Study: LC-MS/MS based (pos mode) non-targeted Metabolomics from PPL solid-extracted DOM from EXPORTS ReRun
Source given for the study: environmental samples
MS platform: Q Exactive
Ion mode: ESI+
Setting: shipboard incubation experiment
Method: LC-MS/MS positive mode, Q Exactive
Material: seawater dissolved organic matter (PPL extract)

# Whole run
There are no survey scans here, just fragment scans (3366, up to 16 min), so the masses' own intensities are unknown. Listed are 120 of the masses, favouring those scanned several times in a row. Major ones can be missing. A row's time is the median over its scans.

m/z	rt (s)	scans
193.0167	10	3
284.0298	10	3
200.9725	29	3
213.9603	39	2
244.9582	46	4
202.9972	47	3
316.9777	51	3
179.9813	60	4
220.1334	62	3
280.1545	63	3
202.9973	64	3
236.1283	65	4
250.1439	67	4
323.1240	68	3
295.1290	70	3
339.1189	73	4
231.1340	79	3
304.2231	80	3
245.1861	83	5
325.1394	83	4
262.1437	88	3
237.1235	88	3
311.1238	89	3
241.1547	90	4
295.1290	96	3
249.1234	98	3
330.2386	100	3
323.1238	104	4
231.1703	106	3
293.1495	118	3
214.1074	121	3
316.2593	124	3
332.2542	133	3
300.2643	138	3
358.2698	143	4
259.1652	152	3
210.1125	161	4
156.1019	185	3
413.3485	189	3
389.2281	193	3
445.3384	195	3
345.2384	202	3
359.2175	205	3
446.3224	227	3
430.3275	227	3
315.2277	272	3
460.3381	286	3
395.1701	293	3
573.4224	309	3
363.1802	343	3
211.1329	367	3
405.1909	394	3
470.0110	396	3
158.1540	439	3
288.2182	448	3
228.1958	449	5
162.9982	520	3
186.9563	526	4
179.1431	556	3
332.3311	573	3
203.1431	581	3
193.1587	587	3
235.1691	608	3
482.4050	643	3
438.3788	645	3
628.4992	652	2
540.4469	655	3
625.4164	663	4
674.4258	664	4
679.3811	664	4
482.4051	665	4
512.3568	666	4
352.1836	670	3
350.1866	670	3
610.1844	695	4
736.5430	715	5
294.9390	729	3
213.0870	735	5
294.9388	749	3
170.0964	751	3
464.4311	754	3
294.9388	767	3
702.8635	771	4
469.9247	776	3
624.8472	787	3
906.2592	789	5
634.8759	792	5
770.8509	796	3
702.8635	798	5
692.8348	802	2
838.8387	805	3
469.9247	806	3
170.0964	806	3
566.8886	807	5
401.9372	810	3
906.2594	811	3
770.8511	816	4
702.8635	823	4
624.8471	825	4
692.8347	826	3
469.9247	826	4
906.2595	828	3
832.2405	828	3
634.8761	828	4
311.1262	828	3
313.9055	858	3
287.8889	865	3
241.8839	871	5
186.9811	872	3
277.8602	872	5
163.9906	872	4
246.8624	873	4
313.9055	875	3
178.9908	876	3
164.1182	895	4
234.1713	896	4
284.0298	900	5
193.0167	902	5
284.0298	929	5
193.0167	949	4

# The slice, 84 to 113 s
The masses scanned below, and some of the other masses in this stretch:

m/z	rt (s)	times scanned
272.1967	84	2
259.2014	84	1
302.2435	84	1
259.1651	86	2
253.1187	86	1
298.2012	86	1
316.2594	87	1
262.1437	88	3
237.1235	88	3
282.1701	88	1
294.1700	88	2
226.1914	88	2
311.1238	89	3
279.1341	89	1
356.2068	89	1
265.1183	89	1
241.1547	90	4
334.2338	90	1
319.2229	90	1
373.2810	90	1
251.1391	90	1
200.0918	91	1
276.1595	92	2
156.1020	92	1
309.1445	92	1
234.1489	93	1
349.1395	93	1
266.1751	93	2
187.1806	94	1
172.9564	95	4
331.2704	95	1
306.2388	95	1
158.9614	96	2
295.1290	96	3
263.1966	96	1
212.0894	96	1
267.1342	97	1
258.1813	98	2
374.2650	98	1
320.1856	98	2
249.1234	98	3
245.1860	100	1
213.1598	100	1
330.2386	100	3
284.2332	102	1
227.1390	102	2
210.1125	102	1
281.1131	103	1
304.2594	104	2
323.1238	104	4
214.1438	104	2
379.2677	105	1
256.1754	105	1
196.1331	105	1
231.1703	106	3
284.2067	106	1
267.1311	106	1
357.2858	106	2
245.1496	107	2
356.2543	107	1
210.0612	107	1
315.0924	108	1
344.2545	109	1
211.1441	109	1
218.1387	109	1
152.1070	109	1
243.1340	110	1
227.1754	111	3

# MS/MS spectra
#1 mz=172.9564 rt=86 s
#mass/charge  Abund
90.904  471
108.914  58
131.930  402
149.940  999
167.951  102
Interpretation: Reads as inorganic or metal-containing ion. Estimated probability 0.80.

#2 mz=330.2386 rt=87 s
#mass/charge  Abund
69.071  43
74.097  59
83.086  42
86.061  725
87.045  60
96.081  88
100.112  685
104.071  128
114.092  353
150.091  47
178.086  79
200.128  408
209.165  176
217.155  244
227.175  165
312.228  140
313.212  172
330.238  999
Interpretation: C16H32N3O4+; most likely C16H31N3O4 as [M+H]+. No structure assigned. Estimated probability 0.96.
Structure candidates for C16H31N3O4 [M+H]+, most likely first:
- NCCCCCC(=O)NCCCCCC(=O)NCCCC(=O)O (in silico): 0.21
- other: 0.79
Peak assignments:
- m/z 69.071 C5H9+
- m/z 74.097 C4H12N+
- m/z 83.086 C6H11+
- m/z 86.061 C4H8NO+
- m/z 87.045 C4H7O2+
- m/z 96.081 C6H10N+
- m/z 100.112 C6H14N+
- m/z 104.071 C4H10NO2+
- m/z 114.092 C6H12NO+
- m/z 150.091 C9H12NO+
- m/z 178.086 C10H12NO2+
- m/z 200.128 C10H18NO3+
- m/z 209.165 C12H21N2O+
- m/z 217.155 C10H21N2O3+
- m/z 227.175 C12H23N2O2+
- m/z 313.212 C16H29N2O4+
- m/z 330.238 precursor

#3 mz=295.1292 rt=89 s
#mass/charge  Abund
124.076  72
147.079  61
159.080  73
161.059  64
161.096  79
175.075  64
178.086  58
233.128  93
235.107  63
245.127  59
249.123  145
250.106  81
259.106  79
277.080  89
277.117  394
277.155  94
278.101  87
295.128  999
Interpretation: C14H19N2O5+; most likely C14H18N2O5 as [M+H]+. No structure assigned. This scan alone may not settle the call. Estimated probability 0.79.
Structure candidates for C14H18N2O5 [M+H]+, most likely first:
- NC(=O)CCC(NC(Cc1ccccc1)C(=O)O)C(=O)O: 0.10
- CC(N)C(=O)C1(C(CC=CCC(=O)O)C(=O)O)C=CC=N1: 0.03
- other: 0.87
Peak assignments:
- m/z 124.076 C7H10NO+
- m/z 159.080 C11H11O+
- m/z 161.059 C10H9O2+
- m/z 161.096 C11H13O+
- m/z 175.075 C11H11O2+
- m/z 178.086 C10H12NO2+
- m/z 233.128 C13H17N2O2+
- m/z 235.107 C12H15N2O3+
- m/z 249.123 C13H17N2O3+
- m/z 295.128 precursor

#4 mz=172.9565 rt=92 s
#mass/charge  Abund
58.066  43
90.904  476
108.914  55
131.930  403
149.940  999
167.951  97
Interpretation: Reads as inorganic or metal-containing ion. Estimated probability 0.80.

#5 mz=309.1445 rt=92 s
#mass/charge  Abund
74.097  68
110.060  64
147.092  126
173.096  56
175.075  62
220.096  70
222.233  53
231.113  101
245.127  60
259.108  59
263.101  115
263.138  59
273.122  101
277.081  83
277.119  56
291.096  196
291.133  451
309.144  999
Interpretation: Ion formula C15H21N2O5+; adduct and structure open.

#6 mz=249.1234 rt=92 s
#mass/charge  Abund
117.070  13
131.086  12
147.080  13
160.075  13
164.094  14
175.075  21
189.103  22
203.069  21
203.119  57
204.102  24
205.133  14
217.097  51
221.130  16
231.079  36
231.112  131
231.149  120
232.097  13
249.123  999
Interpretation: Ion formula C13H17N2O3+; adduct and structure open.

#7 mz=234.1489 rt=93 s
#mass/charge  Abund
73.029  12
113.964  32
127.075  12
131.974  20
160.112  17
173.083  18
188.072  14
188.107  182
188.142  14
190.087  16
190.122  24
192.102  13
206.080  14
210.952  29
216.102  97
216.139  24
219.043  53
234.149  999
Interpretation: Ion formula C14H20NO2+; adduct and structure open. Estimated probability 0.99.
Peak assignments:
- m/z 73.029 C3H5O2+
- m/z 127.075 C7H11O2+
- m/z 160.112 C11H14N+
- m/z 173.083 C11H11NO+•
- m/z 188.107 C12H14NO+
- m/z 190.087 C11H12NO2+
- m/z 190.122 C12H16NO+
- m/z 192.102 C11H14NO2+
- m/z 216.139 C14H18NO+
- m/z 234.149 precursor

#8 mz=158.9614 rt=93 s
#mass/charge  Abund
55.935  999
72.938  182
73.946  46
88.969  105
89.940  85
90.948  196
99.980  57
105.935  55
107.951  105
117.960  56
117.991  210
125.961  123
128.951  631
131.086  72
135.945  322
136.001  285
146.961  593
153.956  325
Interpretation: Reads as salt cluster ion. Estimated probability 0.80.

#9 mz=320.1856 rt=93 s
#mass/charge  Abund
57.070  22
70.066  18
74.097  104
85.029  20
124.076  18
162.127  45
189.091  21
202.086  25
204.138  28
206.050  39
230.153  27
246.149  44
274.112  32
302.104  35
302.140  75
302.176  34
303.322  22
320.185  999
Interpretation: Best ion formula, uncertain: C18H26NO4+.

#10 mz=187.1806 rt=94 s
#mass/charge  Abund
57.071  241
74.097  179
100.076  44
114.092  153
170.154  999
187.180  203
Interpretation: C10H23N2O+; most likely C10H22N2O as [M+H]+. No structure assigned. Estimated probability 0.98.
Peak assignments:
- m/z 57.071 C4H9+
- m/z 74.097 C4H12N+
- m/z 100.076 C5H10NO+
- m/z 114.092 C6H12NO+
- m/z 170.154 C10H20NO+
- m/z 187.180 precursor

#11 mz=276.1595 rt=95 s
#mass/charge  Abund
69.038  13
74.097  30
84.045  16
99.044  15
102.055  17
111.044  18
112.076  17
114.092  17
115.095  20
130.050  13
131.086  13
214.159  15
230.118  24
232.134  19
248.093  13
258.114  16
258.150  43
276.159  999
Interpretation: Ion formula C16H22NO3+; adduct and structure open. Estimated probability 0.97.
Peak assignments:
- m/z 74.097 C4H12N+
- m/z 84.045 C4H6NO+
- m/z 99.044 C5H7O2+
- m/z 102.055 C4H8NO2+
- m/z 111.044 C6H7O2+
- m/z 112.076 C6H10NO+
- m/z 114.092 C6H12NO+
- m/z 130.050 C5H8NO3+
- m/z 131.086 C10H11+
- m/z 214.159 C15H20N+
- m/z 230.118 C14H16NO2+
- m/z 232.134 C14H18NO2+
- m/z 258.150 C16H20NO2+
- m/z 276.159 precursor

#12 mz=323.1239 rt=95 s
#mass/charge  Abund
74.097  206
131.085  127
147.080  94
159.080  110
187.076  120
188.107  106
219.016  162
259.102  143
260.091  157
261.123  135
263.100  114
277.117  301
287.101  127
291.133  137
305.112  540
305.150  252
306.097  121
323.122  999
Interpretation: Precursor loses NH3 to 306.097. Fragments with one fitting formula: 159.080 C11H11O+, 147.080 C10H11O+, 131.085 C10H11+. No formula scored well. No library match.

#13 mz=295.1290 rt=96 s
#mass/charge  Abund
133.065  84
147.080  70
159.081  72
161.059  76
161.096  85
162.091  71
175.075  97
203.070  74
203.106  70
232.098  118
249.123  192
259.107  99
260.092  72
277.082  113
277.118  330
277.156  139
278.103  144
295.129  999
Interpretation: Ion formula C14H19N2O5+; adduct and structure open. Estimated probability 0.99.
Peak assignments:
- m/z 133.065 C9H9O+
- m/z 147.080 C10H11O+
- m/z 159.081 C11H11O+
- m/z 161.059 C10H9O2+
- m/z 161.096 C11H13O+
- m/z 162.091 C10H12NO+
- m/z 175.075 C11H11O2+
- m/z 203.070 C12H11O3+
- m/z 232.098 C13H14NO3+
- m/z 260.092 C14H14NO4+
- m/z 277.118 C14H17N2O4+
- m/z 278.103 C14H16NO5+
- m/z 295.129 precursor

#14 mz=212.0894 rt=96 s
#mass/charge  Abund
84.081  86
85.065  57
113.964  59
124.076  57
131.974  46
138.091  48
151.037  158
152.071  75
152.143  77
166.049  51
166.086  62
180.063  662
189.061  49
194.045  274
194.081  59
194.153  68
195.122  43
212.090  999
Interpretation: C8H15NNaO4+; most likely C8H15NO4 as [M+Na]+. No structure assigned. Estimated probability 0.90. Likely class: Carboxylic acids and derivatives. This ion alone may not settle the call.
Peak assignments:
- m/z 84.081 C5H10N+
- m/z 85.065 C5H9O+
- m/z 124.076 C7H10NO+
- m/z 138.091 C8H12NO+
- m/z 151.037 C6H8NaO3+
- m/z 152.071 C8H10NO2+
- m/z 180.063 C7H11NNaO3+
- m/z 212.090 precursor

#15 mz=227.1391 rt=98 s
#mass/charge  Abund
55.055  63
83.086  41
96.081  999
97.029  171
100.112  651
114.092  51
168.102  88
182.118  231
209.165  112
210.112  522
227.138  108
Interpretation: Ion formula C11H19N2O3+; adduct and structure open. Estimated probability 0.99.
Peak assignments:
- m/z 55.055 C4H7+
- m/z 83.086 C6H11+
- m/z 96.081 C6H10N+
- m/z 97.029 C5H5O2+
- m/z 100.112 C6H14N+
- m/z 114.092 C6H12NO+
- m/z 168.102 C9H14NO2+
- m/z 182.118 C10H16NO2+
- m/z 210.112 C11H16NO3+
- m/z 227.138 precursor

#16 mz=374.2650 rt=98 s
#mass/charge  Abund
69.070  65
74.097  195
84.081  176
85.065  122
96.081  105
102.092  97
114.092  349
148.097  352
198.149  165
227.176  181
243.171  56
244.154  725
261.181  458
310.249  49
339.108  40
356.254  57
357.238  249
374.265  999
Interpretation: C18H36N3O5+; most likely C18H35N3O5 as [M+H]+. No structure assigned. Estimated probability 0.99.
Structure candidates for C18H35N3O5 [M+H]+, most likely first:
- NCCCCCC(=O)NCCCCCC(=O)NCCCCC(O)C(=O)O (in silico): 0.14
- other: 0.86
Peak assignments:
- m/z 69.070 C5H9+
- m/z 74.097 C4H12N+
- m/z 84.081 C5H10N+
- m/z 85.065 C5H9O+
- m/z 96.081 C6H10N+
- m/z 102.092 C5H12NO+
- m/z 114.092 C6H12NO+
- m/z 148.097 C6H14NO3+
- m/z 198.149 C11H20NO2+
- m/z 227.176 C12H23N2O2+
- m/z 243.171 C12H23N2O3+
- m/z 244.154 C12H22NO4+
- m/z 261.181 C12H25N2O4+
- m/z 356.254 C18H34N3O4+
- m/z 357.238 C18H33N2O5+
- m/z 374.265 precursor

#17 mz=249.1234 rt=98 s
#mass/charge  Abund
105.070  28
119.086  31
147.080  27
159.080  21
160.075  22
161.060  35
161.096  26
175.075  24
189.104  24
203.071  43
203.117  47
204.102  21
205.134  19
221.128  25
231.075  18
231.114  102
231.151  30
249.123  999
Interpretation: C13H17N2O3+; most likely C13H16N2O3 as [M+H]+. No structure assigned. Estimated probability 0.71.
Peak assignments:
- m/z 105.070 C8H9+
- m/z 119.086 C9H11+
- m/z 147.080 C10H11O+
- m/z 159.080 C11H11O+
- m/z 160.075 C10H10NO+
- m/z 161.060 C10H9O2+
- m/z 161.096 C11H13O+
- m/z 203.071 C12H11O3+
- m/z 204.102 C12H14NO2+
- m/z 205.134 C12H17N2O+
- m/z 221.128 C12H17N2O2+
- m/z 249.123 precursor

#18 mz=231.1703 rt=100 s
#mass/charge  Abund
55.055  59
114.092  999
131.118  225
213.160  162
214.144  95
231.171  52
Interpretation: Ion formula C11H23N2O3+; adduct and structure open. Estimated probability 0.96.
Peak assignments:
- m/z 55.055 C4H7+
- m/z 114.092 C6H12NO+
- m/z 131.118 C6H15N2O+
- m/z 213.160 C11H21N2O2+
- m/z 214.144 C11H20NO3+
- m/z 231.171 precursor

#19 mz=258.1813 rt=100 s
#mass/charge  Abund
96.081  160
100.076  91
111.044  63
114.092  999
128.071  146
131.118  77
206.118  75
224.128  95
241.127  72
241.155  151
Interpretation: C12H24N3O3+; most likely C12H23N3O3 as [M+H]+. No structure assigned. Estimated probability 0.96. Likely class: Fatty Acyls.
Structure candidates for C12H23N3O3 [M+H]+, most likely first:
- NC(=O)CCCCCNC(=O)CCCCC(N)=O (in silico): 0.18
- other: 0.82
Peak assignments:
- m/z 96.081 C6H10N+
- m/z 100.076 C5H10NO+
- m/z 111.044 C6H7O2+
- m/z 114.092 C6H12NO+
- m/z 128.071 C6H10NO2+
- m/z 131.118 C6H15N2O+
- m/z 241.155 C12H21N2O3+

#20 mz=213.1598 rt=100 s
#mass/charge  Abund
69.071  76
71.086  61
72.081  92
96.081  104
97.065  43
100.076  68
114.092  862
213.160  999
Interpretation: Ion formula C11H21N2O2+; adduct and structure open. Estimated probability 0.99.
Peak assignments:
- m/z 69.071 C5H9+
- m/z 71.086 C5H11+
- m/z 72.081 C4H10N+
- m/z 96.081 C6H10N+
- m/z 97.065 C6H9O+
- m/z 100.076 C5H10NO+
- m/z 114.092 C6H12NO+
- m/z 213.160 precursor

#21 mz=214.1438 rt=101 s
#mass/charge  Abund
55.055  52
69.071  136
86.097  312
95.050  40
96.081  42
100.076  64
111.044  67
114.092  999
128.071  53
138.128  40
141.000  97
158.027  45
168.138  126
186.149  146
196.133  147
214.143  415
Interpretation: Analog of 3-hydroxypentanoyl leucine (CCC(O)CC(=O)NC(CC(C)C)C(=O)O); mass difference -18.0106, -H2O. That gives C11H20NO3+. Treat the relationship as a lead only.
Peak assignments:
- m/z 55.055 C4H7+
- m/z 86.097 C5H12N+
- m/z 100.076 C5H10NO+
- m/z 114.092 C6H12NO+
- m/z 168.138 C10H18NO+
- m/z 186.149 C10H20NO2+
- m/z 196.133 C11H18NO2+
- m/z 214.143 precursor

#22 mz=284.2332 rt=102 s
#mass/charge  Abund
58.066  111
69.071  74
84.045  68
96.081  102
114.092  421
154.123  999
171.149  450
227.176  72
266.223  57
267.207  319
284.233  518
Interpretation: C15H30N3O2+; most likely C15H29N3O2 as [M+H]+. No structure assigned. Estimated probability 0.98.
Peak assignments:
- m/z 58.066 C3H8N+
- m/z 69.071 C5H9+
- m/z 84.045 C4H6NO+
- m/z 96.081 C6H10N+
- m/z 114.092 C6H12NO+
- m/z 154.123 C9H16NO+
- m/z 171.149 C9H19N2O+
- m/z 227.176 C12H23N2O2+
- m/z 266.223 C15H28N3O+
- m/z 267.207 C15H27N2O2+
- m/z 284.233 precursor

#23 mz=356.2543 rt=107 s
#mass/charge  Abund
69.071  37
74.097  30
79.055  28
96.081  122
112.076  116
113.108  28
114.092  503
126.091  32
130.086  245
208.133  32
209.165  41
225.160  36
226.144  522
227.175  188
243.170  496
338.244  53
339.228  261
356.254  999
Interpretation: Ion formula C18H34N3O4+; adduct and structure open. Estimated probability 0.99.
Peak assignments:
- m/z 69.071 C5H9+
- m/z 74.097 C4H12N+
- m/z 79.055 C6H7+
- m/z 96.081 C6H10N+
- m/z 112.076 C6H10NO+
- m/z 113.108 C6H13N2+
- m/z 114.092 C6H12NO+
- m/z 126.091 C7H12NO+
- m/z 130.086 C6H12NO2+
- m/z 208.133 C12H18NO2+
- m/z 209.165 C12H21N2O+
- m/z 225.160 C12H21N2O2+
- m/z 226.144 C12H20NO3+
- m/z 227.175 C12H23N2O2+
- m/z 243.170 C12H23N2O3+
- m/z 338.244 C18H32N3O3+
- m/z 339.228 C18H31N2O4+
- m/z 356.254 precursor

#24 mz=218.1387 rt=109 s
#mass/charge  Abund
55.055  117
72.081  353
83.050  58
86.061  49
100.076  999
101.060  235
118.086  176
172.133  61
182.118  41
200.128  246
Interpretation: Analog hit: 3-hydroxynonanoyl 2-aminopentanoic acid | CCCCCCC(O)CC(=O)NC(CCC)C(=O)O | [M+H]+ | delta -56.0626 | -C4H8. So [M+H]+ of C10H19NO4. Suggests C4H8 fewer (shorter chain). The scaffold is a hypothesis.
Peak assignments:
- m/z 55.055 C4H7+
- m/z 83.050 C5H7O+
- m/z 100.076 C5H10NO+
- m/z 101.060 C5H9O2+
- m/z 118.086 C5H12NO2+
- m/z 182.118 C10H16NO2+
- m/z 200.128 C10H18NO3+

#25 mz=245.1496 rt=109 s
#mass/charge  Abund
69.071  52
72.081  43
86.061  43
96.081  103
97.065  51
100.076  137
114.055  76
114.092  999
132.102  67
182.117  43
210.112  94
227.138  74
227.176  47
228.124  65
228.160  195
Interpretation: C11H21N2O4+; most likely C11H20N2O4 as [M+H]+. No structure assigned. Estimated probability 0.85.
Peak assignments:
- m/z 69.071 C5H9+
- m/z 72.081 C4H10N+
- m/z 86.061 C4H8NO+
- m/z 96.081 C6H10N+
- m/z 97.065 C6H9O+
- m/z 100.076 C5H10NO+
- m/z 114.055 C5H8NO2+
- m/z 114.092 C6H12NO+
- m/z 132.102 C6H14NO2+
- m/z 182.117 C10H16NO2+
- m/z 210.112 C11H16NO3+
- m/z 228.124 C11H18NO4+

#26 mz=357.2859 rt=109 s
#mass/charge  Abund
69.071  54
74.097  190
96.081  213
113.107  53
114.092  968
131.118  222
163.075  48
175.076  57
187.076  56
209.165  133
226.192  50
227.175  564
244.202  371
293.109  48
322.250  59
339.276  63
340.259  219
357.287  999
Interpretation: C18H37N4O3+; most likely C18H36N4O3 as [M+H]+. No structure assigned. Estimated probability 0.94.
Structure candidates for C18H36N4O3 [M+H]+, most likely first:
- NCCCCCC(=O)NCCCCCC(=O)NCCCCCC(N)=O (in silico): 0.21
- other: 0.79
Peak assignments:
- m/z 69.071 C5H9+
- m/z 74.097 C4H12N+
- m/z 96.081 C6H10N+
- m/z 113.107 C6H13N2+
- m/z 114.092 C6H12NO+
- m/z 131.118 C6H15N2O+
- m/z 163.075 C10H11O2+
- m/z 175.076 C11H11O2+
- m/z 187.076 C12H11O2+
- m/z 209.165 C12H21N2O+
- m/z 226.192 C12H24N3O+
- m/z 227.175 C12H23N2O2+
- m/z 244.202 C12H26N3O2+
- m/z 322.250 C18H32N3O2+
- m/z 339.276 C18H35N4O2+
- m/z 357.287 precursor

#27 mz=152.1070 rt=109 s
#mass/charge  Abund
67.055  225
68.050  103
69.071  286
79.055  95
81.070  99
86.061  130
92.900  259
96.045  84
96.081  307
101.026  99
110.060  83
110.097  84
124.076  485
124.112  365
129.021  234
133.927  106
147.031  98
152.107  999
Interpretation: Ion formula C9H14NO+; adduct and structure open. Estimated probability 1.00.
Peak assignments:
- m/z 67.055 C5H7+
- m/z 68.050 C4H6N+
- m/z 69.071 C5H9+
- m/z 79.055 C6H7+
- m/z 81.070 C6H9+
- m/z 86.061 C4H8NO+
- m/z 96.045 C5H6NO+
- m/z 96.081 C6H10N+
- m/z 110.060 C6H8NO+
- m/z 110.097 C7H12N+
- m/z 124.076 C7H10NO+
- m/z 124.112 C8H14N+
- m/z 152.107 precursor

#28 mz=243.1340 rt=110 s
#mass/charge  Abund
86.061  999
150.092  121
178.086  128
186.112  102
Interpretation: Ion formula C11H19N2O4+; adduct and structure open. Estimated probability 0.99. Likely class: Carboxylic acids and derivatives.
Peak assignments:
- m/z 86.061 C4H8NO+
- m/z 150.092 C9H12NO+
- m/z 178.086 C10H12NO2+
- m/z 186.112 C9H16NO3+

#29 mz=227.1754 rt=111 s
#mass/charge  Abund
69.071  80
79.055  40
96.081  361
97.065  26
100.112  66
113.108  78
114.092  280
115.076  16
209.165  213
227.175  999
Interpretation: Ion formula C12H23N2O2+; adduct and structure open. Estimated probability 0.99.
Peak assignments:
- m/z 69.071 C5H9+
- m/z 79.055 C6H7+
- m/z 96.081 C6H10N+
- m/z 97.065 C6H9O+
- m/z 100.112 C6H14N+
- m/z 113.108 C6H13N2+
- m/z 114.092 C6H12NO+
- m/z 115.076 C6H11O2+
- m/z 209.165 C12H21N2O+
- m/z 227.175 precursor

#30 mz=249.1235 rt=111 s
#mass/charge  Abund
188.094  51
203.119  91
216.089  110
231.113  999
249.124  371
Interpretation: Ion formula C13H17N2O3+; adduct and structure open. Estimated probability 1.00.
Peak assignments:
- m/z 203.119 C12H15N2O+
- m/z 216.089 C12H12N2O2+•
- m/z 231.113 C13H15N2O2+
- m/z 249.124 precursor

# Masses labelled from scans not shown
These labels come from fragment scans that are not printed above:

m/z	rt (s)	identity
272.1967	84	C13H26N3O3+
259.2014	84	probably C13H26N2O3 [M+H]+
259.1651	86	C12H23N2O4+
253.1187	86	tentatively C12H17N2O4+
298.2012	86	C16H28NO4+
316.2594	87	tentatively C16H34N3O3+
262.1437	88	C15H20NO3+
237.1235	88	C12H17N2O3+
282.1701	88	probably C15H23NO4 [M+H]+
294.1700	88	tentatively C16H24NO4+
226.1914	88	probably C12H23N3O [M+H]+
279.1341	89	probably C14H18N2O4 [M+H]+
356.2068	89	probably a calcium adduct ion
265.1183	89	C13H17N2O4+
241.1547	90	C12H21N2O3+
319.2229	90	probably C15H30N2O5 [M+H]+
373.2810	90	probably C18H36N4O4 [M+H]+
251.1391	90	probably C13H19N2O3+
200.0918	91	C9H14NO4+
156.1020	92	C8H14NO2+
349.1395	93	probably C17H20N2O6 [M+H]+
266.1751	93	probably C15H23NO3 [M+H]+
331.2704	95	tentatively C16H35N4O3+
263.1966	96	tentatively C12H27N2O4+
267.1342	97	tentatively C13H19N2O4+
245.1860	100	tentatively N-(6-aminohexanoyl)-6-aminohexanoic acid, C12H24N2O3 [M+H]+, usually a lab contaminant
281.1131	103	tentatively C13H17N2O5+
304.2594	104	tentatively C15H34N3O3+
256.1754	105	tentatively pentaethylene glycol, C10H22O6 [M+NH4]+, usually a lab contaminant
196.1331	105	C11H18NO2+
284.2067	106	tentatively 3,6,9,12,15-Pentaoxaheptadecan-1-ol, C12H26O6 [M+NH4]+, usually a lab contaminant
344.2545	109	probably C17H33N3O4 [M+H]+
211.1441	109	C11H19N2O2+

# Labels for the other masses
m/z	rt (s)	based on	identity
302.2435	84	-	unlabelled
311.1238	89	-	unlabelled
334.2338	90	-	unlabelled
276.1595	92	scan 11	C16H22NO3+
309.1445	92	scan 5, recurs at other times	probably C15H21N2O5+ (perhaps background, or a peak's tail)
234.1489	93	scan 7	C14H20NO2+
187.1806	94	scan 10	probably C10H22N2O [M+H]+
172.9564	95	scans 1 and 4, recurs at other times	probably an inorganic or metal-containing ion (perhaps background, or a peak's tail)
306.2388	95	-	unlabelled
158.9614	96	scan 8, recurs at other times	probably a salt cluster ion (perhaps background, or a peak's tail)
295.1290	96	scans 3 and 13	probably C14H18N2O5 [M+H]+
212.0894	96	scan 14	probably C8H15NO4 [M+Na]+
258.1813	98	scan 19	probably C12H23N3O3 [M+H]+
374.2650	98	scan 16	probably C18H35N3O5 [M+H]+
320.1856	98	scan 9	tentatively C18H26NO4+
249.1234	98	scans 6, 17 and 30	probably C13H16N2O3 [M+H]+
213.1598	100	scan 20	C11H21N2O2+
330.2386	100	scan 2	probably C16H31N3O4 [M+H]+
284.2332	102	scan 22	probably C15H29N3O2 [M+H]+
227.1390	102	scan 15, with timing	probably [M+H-H2O]+ of the molecule that gives 245.1496 (C11H20N2O4)
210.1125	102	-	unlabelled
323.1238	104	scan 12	unlabelled
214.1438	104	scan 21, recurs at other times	C11H20NO3+ (perhaps background, or a peak's tail)
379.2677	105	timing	probably [M+Na]+ of the molecule that gives 357.2858 (C18H36N4O3)
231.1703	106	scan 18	C11H23N2O3+
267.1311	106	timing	probably [M+Na]+ of the molecule that gives 245.1496 (C11H20N2O4)
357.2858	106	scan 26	probably C18H36N4O3 [M+H]+
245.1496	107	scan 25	probably C11H20N2O4 [M+H]+
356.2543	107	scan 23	C18H34N3O4+
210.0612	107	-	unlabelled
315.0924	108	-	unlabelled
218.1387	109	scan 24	probably C10H19NO4 [M+H]+
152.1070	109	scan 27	C9H14NO+
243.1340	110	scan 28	C11H19N2O4+
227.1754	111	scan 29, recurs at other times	C12H23N2O2+ (perhaps background, or a peak's tail)

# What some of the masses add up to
- At 106 s, 2 masses probably come from one molecule, C18H36N4O3: 357.2858 [M+H]+ and 379.2677 [M+Na]+.
- At 107 s, 3 masses probably come from one molecule, C11H20N2O4: 245.1496 [M+H]+, 267.1311 [M+Na]+ and 227.1390 [M+H-H2O]+.